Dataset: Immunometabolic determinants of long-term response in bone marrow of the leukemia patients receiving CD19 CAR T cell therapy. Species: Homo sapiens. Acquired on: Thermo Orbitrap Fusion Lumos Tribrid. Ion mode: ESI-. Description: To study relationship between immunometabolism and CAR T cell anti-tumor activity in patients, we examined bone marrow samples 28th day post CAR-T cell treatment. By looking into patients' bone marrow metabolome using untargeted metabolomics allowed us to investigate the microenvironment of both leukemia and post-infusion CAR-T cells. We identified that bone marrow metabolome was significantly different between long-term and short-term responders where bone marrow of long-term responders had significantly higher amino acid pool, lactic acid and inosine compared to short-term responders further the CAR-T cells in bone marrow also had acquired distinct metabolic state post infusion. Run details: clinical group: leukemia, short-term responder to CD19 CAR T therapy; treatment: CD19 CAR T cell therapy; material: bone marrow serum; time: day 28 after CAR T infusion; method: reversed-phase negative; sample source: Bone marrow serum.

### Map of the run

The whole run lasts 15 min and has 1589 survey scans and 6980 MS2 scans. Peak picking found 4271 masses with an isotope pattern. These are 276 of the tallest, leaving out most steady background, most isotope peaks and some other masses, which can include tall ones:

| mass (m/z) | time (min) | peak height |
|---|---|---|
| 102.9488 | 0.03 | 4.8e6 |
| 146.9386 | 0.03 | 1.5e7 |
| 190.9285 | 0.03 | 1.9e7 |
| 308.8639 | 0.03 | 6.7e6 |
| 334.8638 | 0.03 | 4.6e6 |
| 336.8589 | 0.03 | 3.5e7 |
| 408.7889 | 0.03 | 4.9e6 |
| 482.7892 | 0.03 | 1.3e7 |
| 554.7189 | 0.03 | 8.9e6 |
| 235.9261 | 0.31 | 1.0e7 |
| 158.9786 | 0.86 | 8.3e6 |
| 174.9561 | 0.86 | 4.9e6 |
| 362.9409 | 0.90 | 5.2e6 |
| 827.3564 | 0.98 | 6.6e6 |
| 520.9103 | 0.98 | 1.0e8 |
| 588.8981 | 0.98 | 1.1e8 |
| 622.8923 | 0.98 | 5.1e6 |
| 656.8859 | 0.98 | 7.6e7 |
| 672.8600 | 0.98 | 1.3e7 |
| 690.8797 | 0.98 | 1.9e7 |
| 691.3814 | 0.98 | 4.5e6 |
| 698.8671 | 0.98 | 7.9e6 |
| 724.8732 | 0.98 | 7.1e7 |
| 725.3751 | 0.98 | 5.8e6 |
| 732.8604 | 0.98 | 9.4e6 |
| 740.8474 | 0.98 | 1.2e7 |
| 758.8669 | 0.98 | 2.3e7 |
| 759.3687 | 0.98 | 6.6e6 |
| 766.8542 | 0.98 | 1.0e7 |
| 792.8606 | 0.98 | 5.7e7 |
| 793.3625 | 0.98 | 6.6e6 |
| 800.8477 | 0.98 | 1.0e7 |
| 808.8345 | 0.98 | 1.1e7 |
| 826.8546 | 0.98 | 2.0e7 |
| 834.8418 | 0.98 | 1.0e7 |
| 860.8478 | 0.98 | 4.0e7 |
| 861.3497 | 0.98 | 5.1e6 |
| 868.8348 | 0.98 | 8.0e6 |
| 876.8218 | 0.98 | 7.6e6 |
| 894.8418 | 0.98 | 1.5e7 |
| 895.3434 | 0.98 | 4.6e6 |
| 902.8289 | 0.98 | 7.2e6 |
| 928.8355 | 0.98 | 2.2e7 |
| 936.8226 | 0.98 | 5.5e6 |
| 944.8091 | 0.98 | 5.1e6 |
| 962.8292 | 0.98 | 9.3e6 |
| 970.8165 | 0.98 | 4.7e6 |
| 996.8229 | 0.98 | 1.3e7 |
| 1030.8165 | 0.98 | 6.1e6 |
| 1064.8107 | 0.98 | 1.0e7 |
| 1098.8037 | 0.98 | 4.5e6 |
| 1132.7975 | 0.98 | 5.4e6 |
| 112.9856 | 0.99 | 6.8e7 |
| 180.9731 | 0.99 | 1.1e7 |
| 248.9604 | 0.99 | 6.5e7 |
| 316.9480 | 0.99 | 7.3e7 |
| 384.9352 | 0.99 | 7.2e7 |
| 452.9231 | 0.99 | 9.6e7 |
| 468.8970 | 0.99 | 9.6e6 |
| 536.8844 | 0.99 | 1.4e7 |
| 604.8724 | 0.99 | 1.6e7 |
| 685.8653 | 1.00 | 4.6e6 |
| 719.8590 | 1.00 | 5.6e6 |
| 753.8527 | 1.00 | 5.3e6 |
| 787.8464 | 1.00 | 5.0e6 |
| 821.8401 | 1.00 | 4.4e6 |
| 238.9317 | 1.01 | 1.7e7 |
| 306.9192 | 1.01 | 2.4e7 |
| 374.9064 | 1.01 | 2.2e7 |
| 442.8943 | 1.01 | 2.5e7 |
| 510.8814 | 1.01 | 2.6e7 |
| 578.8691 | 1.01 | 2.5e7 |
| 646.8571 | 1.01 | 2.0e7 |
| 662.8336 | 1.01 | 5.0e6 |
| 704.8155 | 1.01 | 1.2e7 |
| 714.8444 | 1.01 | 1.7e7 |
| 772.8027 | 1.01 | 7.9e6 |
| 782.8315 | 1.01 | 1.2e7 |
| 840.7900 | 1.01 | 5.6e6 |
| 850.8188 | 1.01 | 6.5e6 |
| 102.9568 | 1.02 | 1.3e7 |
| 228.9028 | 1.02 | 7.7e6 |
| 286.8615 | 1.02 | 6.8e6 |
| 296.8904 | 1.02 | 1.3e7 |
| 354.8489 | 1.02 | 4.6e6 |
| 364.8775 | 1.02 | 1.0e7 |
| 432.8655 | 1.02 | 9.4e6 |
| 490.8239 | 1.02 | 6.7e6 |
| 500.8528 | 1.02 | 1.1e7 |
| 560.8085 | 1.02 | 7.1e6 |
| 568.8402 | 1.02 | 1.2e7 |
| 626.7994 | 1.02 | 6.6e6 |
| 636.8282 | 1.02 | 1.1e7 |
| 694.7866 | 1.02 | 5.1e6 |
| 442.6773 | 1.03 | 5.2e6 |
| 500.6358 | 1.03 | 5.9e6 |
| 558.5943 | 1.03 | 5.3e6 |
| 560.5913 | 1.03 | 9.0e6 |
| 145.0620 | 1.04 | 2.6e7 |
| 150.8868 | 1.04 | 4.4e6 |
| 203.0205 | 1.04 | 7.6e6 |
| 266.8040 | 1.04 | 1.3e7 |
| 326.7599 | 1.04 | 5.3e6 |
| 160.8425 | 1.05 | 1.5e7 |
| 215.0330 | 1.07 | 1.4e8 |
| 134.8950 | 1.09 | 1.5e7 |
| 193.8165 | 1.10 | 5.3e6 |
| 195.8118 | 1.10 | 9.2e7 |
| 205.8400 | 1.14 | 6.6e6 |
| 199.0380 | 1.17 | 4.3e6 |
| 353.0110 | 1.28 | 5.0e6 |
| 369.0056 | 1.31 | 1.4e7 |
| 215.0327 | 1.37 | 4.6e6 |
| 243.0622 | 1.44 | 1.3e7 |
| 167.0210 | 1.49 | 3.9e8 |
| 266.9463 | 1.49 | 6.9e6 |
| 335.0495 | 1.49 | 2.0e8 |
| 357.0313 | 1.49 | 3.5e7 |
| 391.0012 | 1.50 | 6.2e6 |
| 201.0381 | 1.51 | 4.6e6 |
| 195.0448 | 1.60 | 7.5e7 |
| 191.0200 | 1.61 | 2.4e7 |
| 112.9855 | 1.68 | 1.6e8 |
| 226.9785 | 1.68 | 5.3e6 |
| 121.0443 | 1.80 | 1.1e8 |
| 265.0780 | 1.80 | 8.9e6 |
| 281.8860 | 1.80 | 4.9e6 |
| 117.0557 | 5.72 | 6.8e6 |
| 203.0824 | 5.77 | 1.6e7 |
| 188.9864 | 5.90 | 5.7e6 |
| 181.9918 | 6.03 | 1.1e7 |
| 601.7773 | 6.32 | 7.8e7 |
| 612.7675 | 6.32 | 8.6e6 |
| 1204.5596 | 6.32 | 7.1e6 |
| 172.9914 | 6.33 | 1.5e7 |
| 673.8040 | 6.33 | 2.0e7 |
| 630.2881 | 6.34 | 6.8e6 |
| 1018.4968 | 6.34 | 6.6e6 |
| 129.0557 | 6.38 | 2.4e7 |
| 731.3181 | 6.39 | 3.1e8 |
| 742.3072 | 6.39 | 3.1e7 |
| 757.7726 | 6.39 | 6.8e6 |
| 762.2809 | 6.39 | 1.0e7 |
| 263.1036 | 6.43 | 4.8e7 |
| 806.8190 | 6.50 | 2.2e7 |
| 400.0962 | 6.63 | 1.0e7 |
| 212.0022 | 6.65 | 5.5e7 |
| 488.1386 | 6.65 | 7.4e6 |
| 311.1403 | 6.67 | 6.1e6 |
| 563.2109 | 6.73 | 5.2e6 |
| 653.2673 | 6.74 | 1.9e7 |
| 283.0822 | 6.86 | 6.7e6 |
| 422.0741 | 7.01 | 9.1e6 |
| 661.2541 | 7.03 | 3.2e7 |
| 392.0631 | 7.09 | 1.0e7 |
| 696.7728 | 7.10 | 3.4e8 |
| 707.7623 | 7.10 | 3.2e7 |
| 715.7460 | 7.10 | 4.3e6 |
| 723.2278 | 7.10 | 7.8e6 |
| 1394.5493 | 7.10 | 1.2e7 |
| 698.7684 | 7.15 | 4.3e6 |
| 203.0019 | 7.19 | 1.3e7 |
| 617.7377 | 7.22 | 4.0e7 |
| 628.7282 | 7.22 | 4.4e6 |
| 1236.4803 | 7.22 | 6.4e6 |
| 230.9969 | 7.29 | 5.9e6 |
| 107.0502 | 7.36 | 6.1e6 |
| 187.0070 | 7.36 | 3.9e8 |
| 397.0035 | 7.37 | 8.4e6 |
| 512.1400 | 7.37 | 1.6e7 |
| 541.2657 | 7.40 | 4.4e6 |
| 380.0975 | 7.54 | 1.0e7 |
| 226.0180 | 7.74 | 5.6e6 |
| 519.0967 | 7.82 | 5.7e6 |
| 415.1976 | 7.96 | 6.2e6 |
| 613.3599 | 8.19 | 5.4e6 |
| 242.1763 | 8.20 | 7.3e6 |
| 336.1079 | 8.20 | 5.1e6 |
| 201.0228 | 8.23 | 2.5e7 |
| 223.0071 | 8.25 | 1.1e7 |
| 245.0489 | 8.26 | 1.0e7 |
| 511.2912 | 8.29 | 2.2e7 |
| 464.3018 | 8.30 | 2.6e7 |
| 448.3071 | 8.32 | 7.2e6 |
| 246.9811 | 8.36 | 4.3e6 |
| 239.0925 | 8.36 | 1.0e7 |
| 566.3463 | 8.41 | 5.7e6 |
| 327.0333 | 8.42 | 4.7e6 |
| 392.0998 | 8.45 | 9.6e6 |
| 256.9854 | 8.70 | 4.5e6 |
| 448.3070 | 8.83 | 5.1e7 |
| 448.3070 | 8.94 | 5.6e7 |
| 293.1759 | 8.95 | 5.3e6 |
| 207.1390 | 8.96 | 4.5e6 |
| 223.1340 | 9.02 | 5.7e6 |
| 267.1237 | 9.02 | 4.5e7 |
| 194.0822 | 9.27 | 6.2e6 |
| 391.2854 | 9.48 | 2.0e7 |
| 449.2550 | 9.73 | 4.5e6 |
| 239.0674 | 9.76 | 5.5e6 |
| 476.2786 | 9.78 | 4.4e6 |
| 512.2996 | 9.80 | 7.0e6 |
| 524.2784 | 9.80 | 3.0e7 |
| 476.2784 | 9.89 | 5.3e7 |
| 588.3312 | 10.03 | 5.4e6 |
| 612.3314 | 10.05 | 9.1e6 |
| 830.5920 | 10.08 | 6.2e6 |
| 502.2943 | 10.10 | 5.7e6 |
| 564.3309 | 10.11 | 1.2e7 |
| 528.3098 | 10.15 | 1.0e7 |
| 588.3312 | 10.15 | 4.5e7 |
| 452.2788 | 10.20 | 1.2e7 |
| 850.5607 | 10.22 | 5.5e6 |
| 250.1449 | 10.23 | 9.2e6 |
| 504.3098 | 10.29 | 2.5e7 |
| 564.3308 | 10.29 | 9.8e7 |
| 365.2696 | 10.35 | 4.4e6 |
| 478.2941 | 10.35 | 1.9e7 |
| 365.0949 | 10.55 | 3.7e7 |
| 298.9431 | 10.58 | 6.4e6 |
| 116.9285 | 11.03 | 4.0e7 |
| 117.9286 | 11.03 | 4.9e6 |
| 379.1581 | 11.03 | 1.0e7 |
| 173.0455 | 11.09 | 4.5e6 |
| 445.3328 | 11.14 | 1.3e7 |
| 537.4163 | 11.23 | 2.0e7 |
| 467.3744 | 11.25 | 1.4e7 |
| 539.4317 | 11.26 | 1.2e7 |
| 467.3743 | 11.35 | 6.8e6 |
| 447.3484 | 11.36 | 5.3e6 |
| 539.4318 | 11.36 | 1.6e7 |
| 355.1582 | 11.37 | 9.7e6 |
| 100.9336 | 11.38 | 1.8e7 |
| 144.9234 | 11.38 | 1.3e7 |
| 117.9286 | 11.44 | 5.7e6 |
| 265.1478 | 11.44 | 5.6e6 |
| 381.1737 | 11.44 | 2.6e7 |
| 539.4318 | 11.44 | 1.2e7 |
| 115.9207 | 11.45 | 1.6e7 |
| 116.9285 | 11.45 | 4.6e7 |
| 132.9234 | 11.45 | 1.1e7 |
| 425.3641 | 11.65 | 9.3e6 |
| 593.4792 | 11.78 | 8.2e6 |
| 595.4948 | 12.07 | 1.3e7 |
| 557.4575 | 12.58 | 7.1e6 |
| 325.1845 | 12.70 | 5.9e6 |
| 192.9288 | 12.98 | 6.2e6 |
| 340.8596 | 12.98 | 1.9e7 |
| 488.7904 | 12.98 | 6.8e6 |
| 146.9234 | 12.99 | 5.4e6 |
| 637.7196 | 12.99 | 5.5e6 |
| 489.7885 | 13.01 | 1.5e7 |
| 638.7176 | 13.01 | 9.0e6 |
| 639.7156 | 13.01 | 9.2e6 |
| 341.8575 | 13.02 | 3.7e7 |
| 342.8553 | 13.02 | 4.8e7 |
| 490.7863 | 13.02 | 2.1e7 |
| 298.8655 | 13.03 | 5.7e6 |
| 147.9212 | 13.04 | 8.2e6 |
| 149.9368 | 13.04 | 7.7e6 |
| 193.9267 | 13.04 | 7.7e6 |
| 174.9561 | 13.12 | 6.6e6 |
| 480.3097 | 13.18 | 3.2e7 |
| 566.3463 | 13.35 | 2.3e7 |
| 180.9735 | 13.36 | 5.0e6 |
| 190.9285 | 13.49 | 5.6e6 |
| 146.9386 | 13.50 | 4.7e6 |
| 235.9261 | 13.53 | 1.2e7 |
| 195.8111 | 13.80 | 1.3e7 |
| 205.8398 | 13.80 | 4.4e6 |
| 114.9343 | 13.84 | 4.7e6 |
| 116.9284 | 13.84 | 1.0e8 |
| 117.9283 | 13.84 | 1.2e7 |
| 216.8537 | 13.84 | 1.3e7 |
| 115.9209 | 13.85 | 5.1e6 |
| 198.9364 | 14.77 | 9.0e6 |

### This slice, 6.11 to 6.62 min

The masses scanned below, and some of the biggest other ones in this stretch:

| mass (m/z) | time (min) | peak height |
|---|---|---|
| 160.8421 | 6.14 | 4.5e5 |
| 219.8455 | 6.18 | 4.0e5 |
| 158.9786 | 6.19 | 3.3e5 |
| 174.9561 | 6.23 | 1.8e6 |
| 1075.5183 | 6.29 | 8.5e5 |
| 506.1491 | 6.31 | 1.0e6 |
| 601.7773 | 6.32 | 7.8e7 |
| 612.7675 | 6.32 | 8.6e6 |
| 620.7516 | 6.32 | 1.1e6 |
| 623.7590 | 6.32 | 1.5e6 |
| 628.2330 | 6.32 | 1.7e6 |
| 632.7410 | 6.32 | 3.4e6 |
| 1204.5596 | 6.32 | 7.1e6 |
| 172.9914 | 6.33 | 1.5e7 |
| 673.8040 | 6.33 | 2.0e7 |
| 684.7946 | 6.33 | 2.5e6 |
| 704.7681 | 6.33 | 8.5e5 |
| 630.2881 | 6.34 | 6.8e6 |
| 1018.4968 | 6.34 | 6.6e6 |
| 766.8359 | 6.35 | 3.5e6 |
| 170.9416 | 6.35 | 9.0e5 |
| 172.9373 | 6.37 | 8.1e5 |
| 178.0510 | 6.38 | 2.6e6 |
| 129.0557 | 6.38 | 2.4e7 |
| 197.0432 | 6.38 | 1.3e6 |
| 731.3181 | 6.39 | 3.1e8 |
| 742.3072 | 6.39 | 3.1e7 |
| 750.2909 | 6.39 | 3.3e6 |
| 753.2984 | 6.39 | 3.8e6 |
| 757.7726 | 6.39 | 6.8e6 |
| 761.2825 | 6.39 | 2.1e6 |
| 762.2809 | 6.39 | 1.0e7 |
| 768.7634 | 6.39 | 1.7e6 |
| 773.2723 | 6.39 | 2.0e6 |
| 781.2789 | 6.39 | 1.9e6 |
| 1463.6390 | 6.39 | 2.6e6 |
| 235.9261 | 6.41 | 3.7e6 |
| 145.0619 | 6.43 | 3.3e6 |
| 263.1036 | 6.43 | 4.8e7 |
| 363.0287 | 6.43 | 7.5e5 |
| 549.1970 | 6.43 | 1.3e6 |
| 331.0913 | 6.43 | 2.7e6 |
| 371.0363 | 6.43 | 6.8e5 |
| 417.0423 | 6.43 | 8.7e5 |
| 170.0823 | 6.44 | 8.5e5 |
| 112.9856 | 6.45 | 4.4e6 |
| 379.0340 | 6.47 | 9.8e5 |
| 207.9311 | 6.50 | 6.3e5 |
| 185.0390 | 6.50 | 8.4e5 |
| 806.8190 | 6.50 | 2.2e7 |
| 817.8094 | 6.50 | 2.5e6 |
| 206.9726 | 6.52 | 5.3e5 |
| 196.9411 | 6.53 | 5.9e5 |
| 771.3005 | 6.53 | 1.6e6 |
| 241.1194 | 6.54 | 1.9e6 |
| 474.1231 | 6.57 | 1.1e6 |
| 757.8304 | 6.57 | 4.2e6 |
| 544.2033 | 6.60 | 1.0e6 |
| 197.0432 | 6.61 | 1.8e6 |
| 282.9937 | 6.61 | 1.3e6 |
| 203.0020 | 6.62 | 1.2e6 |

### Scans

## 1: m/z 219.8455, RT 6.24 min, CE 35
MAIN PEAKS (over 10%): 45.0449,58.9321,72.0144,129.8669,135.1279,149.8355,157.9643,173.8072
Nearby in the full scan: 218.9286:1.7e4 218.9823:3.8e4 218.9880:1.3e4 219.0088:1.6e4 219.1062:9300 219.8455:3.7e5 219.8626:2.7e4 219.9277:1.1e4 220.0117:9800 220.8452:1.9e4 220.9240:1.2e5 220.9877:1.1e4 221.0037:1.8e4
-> Likely inorganic or metal-containing ion. Estimated probability 0.65.

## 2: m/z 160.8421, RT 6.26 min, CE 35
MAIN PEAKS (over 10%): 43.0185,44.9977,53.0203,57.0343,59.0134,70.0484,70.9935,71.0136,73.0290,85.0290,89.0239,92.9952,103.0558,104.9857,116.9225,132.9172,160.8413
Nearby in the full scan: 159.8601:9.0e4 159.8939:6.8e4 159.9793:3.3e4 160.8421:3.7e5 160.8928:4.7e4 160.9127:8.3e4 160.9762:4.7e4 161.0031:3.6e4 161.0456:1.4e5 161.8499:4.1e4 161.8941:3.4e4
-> No confident match or formula. The spectrum may be mixed.

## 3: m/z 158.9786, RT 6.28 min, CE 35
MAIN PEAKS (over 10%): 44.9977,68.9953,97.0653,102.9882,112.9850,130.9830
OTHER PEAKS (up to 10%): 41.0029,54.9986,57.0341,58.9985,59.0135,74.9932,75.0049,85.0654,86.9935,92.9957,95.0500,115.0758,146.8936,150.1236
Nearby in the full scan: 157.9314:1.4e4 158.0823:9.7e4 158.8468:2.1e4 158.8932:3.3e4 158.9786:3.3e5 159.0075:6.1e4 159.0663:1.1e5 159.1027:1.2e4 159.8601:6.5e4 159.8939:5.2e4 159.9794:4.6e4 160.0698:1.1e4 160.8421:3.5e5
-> Probably not a sample metabolite as such: magnesium adduct ion, MgC4H2NO3Na-. Estimated probability 0.52.

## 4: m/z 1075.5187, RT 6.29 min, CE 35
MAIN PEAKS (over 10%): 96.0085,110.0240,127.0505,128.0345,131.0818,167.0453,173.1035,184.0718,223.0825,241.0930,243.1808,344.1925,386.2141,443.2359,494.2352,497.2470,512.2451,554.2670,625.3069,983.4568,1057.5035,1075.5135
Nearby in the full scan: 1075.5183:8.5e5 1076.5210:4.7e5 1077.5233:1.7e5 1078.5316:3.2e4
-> Neutral losses: H2O to 1057.5035.

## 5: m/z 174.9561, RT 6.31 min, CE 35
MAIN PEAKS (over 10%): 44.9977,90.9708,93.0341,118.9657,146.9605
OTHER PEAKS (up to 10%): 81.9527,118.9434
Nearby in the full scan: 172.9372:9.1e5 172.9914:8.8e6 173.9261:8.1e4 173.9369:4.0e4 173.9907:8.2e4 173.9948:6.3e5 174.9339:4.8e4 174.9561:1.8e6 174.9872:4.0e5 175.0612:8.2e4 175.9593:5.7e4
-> Likely inorganic or metal-containing ion. This scan alone may not settle the call. Estimated probability 0.78.

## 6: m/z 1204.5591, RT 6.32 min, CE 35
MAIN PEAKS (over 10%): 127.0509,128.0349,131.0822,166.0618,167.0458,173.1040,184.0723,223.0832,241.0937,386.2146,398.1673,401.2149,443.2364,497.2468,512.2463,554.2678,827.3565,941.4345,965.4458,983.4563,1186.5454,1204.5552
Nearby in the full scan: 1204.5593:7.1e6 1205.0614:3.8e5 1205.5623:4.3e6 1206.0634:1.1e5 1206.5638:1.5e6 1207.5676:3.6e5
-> Tentative composition C51H78N15O19-. Estimated probability 0.78.
Peaks:
1204.5552: precursor
1186.5454: C51H76N15O18-
398.1673: C17H20N9O3-
386.2146: C15H28N7O5-
223.0832: C9H11N4O3-
184.0723: C7H10N3O3-
173.1040: C6H13N4O2-
167.0458: C7H7N2O3-
166.0618: C7H8N3O2-
131.0822: C5H11N2O2-
128.0349: C5H6NO3-
127.0509: C5H7N2O2-

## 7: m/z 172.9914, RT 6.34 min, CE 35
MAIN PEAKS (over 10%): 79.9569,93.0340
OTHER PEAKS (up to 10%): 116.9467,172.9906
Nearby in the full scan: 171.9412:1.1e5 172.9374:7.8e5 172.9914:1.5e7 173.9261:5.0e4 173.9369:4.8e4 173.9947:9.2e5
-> C6H5O4S-; most likely C6H6O4S as [M-H]-. No structure assigned. Estimated probability 0.87.
Peaks:
172.9906: precursor
93.0340: C6H5O-
Possible structures for C6H6O4S [M-H]- (probability):
O-phenolsulfonic acid, O=S(=O)(O)c1ccccc1O (16%)
Phenylsulfate, O=S(=O)(O)Oc1ccccc1 (12%)
Phenolsulfonic acid, O=S(=O)(O)c1ccc(O)cc1 (7%)
m-Phenolsulfonic acid, O=S(=O)(O)c1cccc(O)c1 (7%)
other (58%)

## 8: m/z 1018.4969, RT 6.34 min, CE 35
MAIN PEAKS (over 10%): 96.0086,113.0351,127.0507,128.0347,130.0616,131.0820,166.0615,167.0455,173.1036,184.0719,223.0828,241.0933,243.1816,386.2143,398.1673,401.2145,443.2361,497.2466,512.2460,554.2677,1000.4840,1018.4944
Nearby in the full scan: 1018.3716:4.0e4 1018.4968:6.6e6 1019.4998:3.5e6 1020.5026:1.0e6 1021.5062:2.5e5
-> Tentative composition C44H68N13O15-. Estimated probability 0.78.
Peaks:
1018.4944: precursor
398.1673: C17H20N9O3-
386.2143: C15H28N7O5-
243.1816: C11H23N4O2-
241.0933: C9H13N4O4-
223.0828: C9H11N4O3-
184.0719: C7H10N3O3-
173.1036: C6H13N4O2-
167.0455: C7H7N2O3-
166.0615: C7H8N3O2-
131.0820: C5H11N2O2-
130.0616: C4H8N3O2-
128.0347: C5H6NO3-
127.0507: C5H7N2O2-
113.0351: C4H5N2O2-
96.0086: C4H2NO2-

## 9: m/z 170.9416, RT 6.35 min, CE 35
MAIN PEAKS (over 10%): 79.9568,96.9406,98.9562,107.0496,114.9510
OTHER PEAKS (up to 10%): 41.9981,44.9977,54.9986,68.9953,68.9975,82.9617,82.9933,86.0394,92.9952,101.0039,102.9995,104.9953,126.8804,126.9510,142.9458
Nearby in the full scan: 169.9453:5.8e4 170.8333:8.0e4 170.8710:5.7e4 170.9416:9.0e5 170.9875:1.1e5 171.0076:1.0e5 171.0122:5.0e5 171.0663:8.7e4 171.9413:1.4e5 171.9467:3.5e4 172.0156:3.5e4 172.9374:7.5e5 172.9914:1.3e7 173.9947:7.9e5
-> No confident match or formula. The spectrum may be mixed.

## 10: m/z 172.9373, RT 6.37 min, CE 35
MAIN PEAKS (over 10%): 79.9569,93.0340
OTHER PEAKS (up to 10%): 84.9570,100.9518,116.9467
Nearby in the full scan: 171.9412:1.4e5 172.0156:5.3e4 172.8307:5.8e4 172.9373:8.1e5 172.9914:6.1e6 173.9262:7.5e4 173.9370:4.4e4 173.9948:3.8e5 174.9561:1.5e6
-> Likely inorganic or metal-containing ion. This scan alone may not settle the call. Estimated probability 0.78. The spectrum may be mixed.

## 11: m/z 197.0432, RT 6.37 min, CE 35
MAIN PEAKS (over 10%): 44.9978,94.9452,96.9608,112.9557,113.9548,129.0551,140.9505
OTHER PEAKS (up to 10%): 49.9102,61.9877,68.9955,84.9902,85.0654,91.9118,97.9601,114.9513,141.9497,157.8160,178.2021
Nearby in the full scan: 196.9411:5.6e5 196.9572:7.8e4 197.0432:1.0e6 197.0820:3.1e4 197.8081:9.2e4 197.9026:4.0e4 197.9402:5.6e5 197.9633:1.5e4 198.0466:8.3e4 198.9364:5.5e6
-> Tentative composition C7H10NaO5-. Another ion of the same compound would help confirm this. Some main peaks are unassigned, so the spectrum may be mixed.

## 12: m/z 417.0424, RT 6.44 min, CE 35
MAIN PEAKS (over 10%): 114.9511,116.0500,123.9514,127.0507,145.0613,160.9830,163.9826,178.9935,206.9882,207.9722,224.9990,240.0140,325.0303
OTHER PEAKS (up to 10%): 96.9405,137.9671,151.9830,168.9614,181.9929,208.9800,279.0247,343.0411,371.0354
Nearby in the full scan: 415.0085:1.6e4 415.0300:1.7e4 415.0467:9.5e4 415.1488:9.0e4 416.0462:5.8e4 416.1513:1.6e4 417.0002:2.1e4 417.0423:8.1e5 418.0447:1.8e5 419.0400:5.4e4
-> Unassigned.

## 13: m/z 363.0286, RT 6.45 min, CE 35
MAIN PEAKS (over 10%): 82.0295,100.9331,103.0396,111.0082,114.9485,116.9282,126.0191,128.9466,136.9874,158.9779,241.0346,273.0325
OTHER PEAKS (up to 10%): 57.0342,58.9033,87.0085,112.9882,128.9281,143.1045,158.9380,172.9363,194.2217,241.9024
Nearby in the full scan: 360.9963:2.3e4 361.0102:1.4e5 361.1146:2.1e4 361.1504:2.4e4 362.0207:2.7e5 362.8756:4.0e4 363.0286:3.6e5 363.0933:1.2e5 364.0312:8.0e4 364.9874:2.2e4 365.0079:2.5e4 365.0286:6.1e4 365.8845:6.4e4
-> Not annotated.

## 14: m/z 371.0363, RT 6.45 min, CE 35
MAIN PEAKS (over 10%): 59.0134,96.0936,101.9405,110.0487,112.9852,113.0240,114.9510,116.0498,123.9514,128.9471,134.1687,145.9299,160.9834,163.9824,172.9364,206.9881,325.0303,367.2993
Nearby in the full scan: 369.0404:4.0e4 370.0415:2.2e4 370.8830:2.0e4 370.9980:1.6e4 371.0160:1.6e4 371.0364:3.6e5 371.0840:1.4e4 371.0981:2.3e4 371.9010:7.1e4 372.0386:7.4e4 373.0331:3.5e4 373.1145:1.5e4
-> No confident match or formula.

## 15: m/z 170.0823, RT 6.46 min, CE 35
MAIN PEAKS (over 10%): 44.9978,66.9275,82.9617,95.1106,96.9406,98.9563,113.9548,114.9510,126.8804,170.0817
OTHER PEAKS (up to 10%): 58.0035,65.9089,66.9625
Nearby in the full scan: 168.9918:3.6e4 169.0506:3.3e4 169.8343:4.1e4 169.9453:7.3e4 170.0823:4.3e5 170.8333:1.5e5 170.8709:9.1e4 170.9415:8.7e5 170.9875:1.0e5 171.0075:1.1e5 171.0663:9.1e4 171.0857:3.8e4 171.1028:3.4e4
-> Ion formula C8H12NO3-; adduct and structure open. Another ion of the same compound would help confirm this. Some main peaks are unassigned, so the spectrum may be mixed.

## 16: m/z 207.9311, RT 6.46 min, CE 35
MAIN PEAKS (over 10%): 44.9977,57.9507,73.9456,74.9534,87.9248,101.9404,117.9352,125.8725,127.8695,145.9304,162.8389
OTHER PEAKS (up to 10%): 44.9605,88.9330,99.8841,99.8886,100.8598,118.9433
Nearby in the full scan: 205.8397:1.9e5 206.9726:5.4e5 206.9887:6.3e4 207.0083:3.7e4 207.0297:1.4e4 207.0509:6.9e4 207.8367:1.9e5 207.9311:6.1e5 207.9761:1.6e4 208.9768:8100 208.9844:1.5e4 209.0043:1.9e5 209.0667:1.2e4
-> Likely inorganic or metal-containing ion. Estimated probability 0.80.

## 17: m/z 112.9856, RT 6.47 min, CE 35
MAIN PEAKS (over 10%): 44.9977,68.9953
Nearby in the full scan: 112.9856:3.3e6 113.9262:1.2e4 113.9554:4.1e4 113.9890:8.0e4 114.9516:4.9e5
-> Likely Trifluoroacetic acid, O=C(O)C(F)(F)F (C2HF3O2, [M-H]-). Estimated probability 0.81. Likely class: Carboxylic acids and derivatives.
Peaks:
68.9953: CF3-
Possible structures for C2HF3O2 [M-H]- (probability):
Trifluoroacetic acid, O=C(O)C(F)(F)F (81%)
other (19%)

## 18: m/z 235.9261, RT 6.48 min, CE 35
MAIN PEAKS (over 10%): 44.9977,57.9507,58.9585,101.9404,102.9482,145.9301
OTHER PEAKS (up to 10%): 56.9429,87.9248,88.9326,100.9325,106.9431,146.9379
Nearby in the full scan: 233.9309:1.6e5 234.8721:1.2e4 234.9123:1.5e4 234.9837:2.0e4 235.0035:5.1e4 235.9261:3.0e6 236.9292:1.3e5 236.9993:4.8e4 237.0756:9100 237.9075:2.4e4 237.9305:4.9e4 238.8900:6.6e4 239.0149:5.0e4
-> Likely inorganic or metal-containing ion. Estimated probability 0.80.

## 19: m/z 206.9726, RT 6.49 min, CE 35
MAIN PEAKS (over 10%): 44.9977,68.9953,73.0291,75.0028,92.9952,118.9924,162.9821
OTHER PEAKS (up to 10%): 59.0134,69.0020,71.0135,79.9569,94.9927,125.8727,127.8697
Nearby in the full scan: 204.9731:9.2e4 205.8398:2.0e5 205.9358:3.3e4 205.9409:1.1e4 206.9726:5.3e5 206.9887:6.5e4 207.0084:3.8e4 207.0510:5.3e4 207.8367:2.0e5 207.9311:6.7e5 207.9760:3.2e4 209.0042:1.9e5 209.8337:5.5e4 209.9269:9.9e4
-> Neutral losses: CO2 to 162.9821.

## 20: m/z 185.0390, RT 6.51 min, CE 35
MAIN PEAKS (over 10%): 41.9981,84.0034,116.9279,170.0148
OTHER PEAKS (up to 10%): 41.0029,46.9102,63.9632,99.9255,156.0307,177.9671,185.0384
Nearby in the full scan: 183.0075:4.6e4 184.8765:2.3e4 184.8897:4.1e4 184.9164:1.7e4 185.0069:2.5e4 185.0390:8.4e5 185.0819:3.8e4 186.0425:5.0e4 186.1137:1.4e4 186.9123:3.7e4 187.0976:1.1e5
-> C7H9N2O2S-; most likely C7H10N2O2S as [M-H]-. No structure assigned. Estimated probability 0.92.
Peaks:
185.0384: precursor
170.0148: C6H6N2O2S-•
41.9981: CNO-

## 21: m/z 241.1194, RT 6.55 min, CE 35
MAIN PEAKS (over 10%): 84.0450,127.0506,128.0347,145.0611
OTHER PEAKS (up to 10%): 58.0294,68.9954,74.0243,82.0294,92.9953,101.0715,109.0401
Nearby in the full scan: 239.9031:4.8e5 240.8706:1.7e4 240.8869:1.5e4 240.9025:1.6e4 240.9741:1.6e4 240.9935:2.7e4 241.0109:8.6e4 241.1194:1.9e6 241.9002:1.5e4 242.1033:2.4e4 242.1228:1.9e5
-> C11H17N2O4-; most likely C11H18N2O4 as [M-H]-. No structure assigned. Estimated probability 0.97. Likely class: Carboxylic acids and derivatives.
Peaks:
145.0611: C5H9N2O3-
128.0347: C5H6NO3-
127.0506: C5H7N2O2-
109.0401: C5H5N2O-
101.0715: C4H9N2O-
84.0450: C4H6NO-
74.0243: C2H4NO2-
Possible structures for C11H18N2O4 [M-H]- (probability):
CCC=CCC(=O)NC(CCC(N)=O)C(=O)O (in silico) (12%)
other (88%)

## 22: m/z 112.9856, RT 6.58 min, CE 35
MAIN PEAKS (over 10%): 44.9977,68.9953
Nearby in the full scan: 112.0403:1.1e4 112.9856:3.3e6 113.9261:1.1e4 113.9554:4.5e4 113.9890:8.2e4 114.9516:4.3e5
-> Likely Trifluoroacetic acid, O=C(O)C(F)(F)F (C2HF3O2, [M-H]-). Estimated probability 0.81. Likely class: Carboxylic acids and derivatives.
Peaks:
68.9953: CF3-
Possible structures for C2HF3O2 [M-H]- (probability):
Trifluoroacetic acid, O=C(O)C(F)(F)F (81%)
other (19%)

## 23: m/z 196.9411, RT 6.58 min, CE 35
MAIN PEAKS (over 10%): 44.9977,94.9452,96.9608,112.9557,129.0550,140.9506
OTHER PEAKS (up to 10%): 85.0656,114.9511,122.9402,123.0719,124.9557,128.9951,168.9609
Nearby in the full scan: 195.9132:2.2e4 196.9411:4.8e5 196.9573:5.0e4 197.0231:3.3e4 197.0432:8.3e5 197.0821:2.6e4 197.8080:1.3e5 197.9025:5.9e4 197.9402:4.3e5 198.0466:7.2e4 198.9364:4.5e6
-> Likely inorganic or metal-containing ion. Estimated probability 0.80. The spectrum may be mixed.

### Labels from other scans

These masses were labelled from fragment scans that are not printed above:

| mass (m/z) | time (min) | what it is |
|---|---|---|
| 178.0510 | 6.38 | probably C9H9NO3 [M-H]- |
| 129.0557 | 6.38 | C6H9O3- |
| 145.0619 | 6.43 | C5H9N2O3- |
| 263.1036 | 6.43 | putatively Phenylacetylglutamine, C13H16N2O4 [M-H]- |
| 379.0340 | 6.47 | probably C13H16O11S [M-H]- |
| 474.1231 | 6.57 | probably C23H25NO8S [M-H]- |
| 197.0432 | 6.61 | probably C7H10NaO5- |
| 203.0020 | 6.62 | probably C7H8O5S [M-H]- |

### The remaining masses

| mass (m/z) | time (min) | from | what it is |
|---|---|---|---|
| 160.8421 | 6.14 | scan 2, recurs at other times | unassigned (perhaps background, or a peak's tail) |
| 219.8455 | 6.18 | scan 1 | probably an inorganic or metal-containing ion |
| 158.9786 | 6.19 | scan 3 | probably a magnesium adduct ion |
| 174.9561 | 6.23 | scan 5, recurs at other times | probably an inorganic or metal-containing ion (perhaps background, or a peak's tail) |
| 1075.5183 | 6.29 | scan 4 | unassigned |
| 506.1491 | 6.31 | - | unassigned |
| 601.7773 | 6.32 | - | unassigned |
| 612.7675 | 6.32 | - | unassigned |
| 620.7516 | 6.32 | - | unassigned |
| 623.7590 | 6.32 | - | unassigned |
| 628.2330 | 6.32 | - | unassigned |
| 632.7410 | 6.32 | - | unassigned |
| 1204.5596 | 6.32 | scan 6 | tentatively C51H78N15O19- |
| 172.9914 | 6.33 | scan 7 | probably C6H6O4S [M-H]- |
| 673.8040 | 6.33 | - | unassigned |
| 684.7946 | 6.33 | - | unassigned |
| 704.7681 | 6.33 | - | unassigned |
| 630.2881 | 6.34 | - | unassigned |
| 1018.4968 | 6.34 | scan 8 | tentatively C44H68N13O15- |
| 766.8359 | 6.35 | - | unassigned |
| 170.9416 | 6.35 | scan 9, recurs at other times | unassigned (perhaps background, or a peak's tail) |
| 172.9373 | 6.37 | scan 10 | probably an inorganic or metal-containing ion |
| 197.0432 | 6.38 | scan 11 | tentatively C7H10NaO5- (the spectrum may be mixed) |
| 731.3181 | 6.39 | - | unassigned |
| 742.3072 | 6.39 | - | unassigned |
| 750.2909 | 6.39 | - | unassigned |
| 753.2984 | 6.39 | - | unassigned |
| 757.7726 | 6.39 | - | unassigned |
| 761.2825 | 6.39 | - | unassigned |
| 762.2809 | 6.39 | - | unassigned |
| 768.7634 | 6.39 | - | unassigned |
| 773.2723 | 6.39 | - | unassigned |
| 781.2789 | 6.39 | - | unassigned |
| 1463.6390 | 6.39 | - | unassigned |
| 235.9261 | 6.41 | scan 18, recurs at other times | probably an inorganic or metal-containing ion (perhaps background, or a peak's tail) |
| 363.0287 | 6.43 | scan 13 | unassigned |
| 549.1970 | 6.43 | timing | probably [2M+Na-2H]- of the molecule that gives 263.1036 (putatively Phenylacetylglutamine) |
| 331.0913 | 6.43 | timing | probably [M-H+HCOONa]- of the molecule that gives 263.1036 (putatively Phenylacetylglutamine) |
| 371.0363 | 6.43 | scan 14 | unassigned |
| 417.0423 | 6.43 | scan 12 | unassigned |
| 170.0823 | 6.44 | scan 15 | probably C8H12NO3- (the spectrum may be mixed) |
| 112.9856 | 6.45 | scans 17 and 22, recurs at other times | likely Trifluoroacetic acid, C2HF3O2 [M-H]-, usually a lab contaminant (perhaps background, or a peak's tail) |
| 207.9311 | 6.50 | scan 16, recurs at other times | probably an inorganic or metal-containing ion (perhaps background, or a peak's tail) |
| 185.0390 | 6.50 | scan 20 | probably C7H10N2O2S [M-H]- |
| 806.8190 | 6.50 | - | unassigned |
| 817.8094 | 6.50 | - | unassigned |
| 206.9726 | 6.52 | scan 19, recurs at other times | unassigned (perhaps background, or a peak's tail) |
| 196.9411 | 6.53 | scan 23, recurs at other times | probably an inorganic or metal-containing ion (perhaps background, or a peak's tail) |
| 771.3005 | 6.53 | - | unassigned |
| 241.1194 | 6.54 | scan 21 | probably C11H18N2O4 [M-H]- |
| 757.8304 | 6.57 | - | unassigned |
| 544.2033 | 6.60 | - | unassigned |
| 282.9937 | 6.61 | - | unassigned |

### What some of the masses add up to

- At 6.43 min, 3 masses probably come from one molecule, putatively Phenylacetylglutamine (C13H16N2O4): 263.1036 [M-H]-, 331.0913 [M-H+HCOONa]- and 549.1970 [2M+Na-2H]-.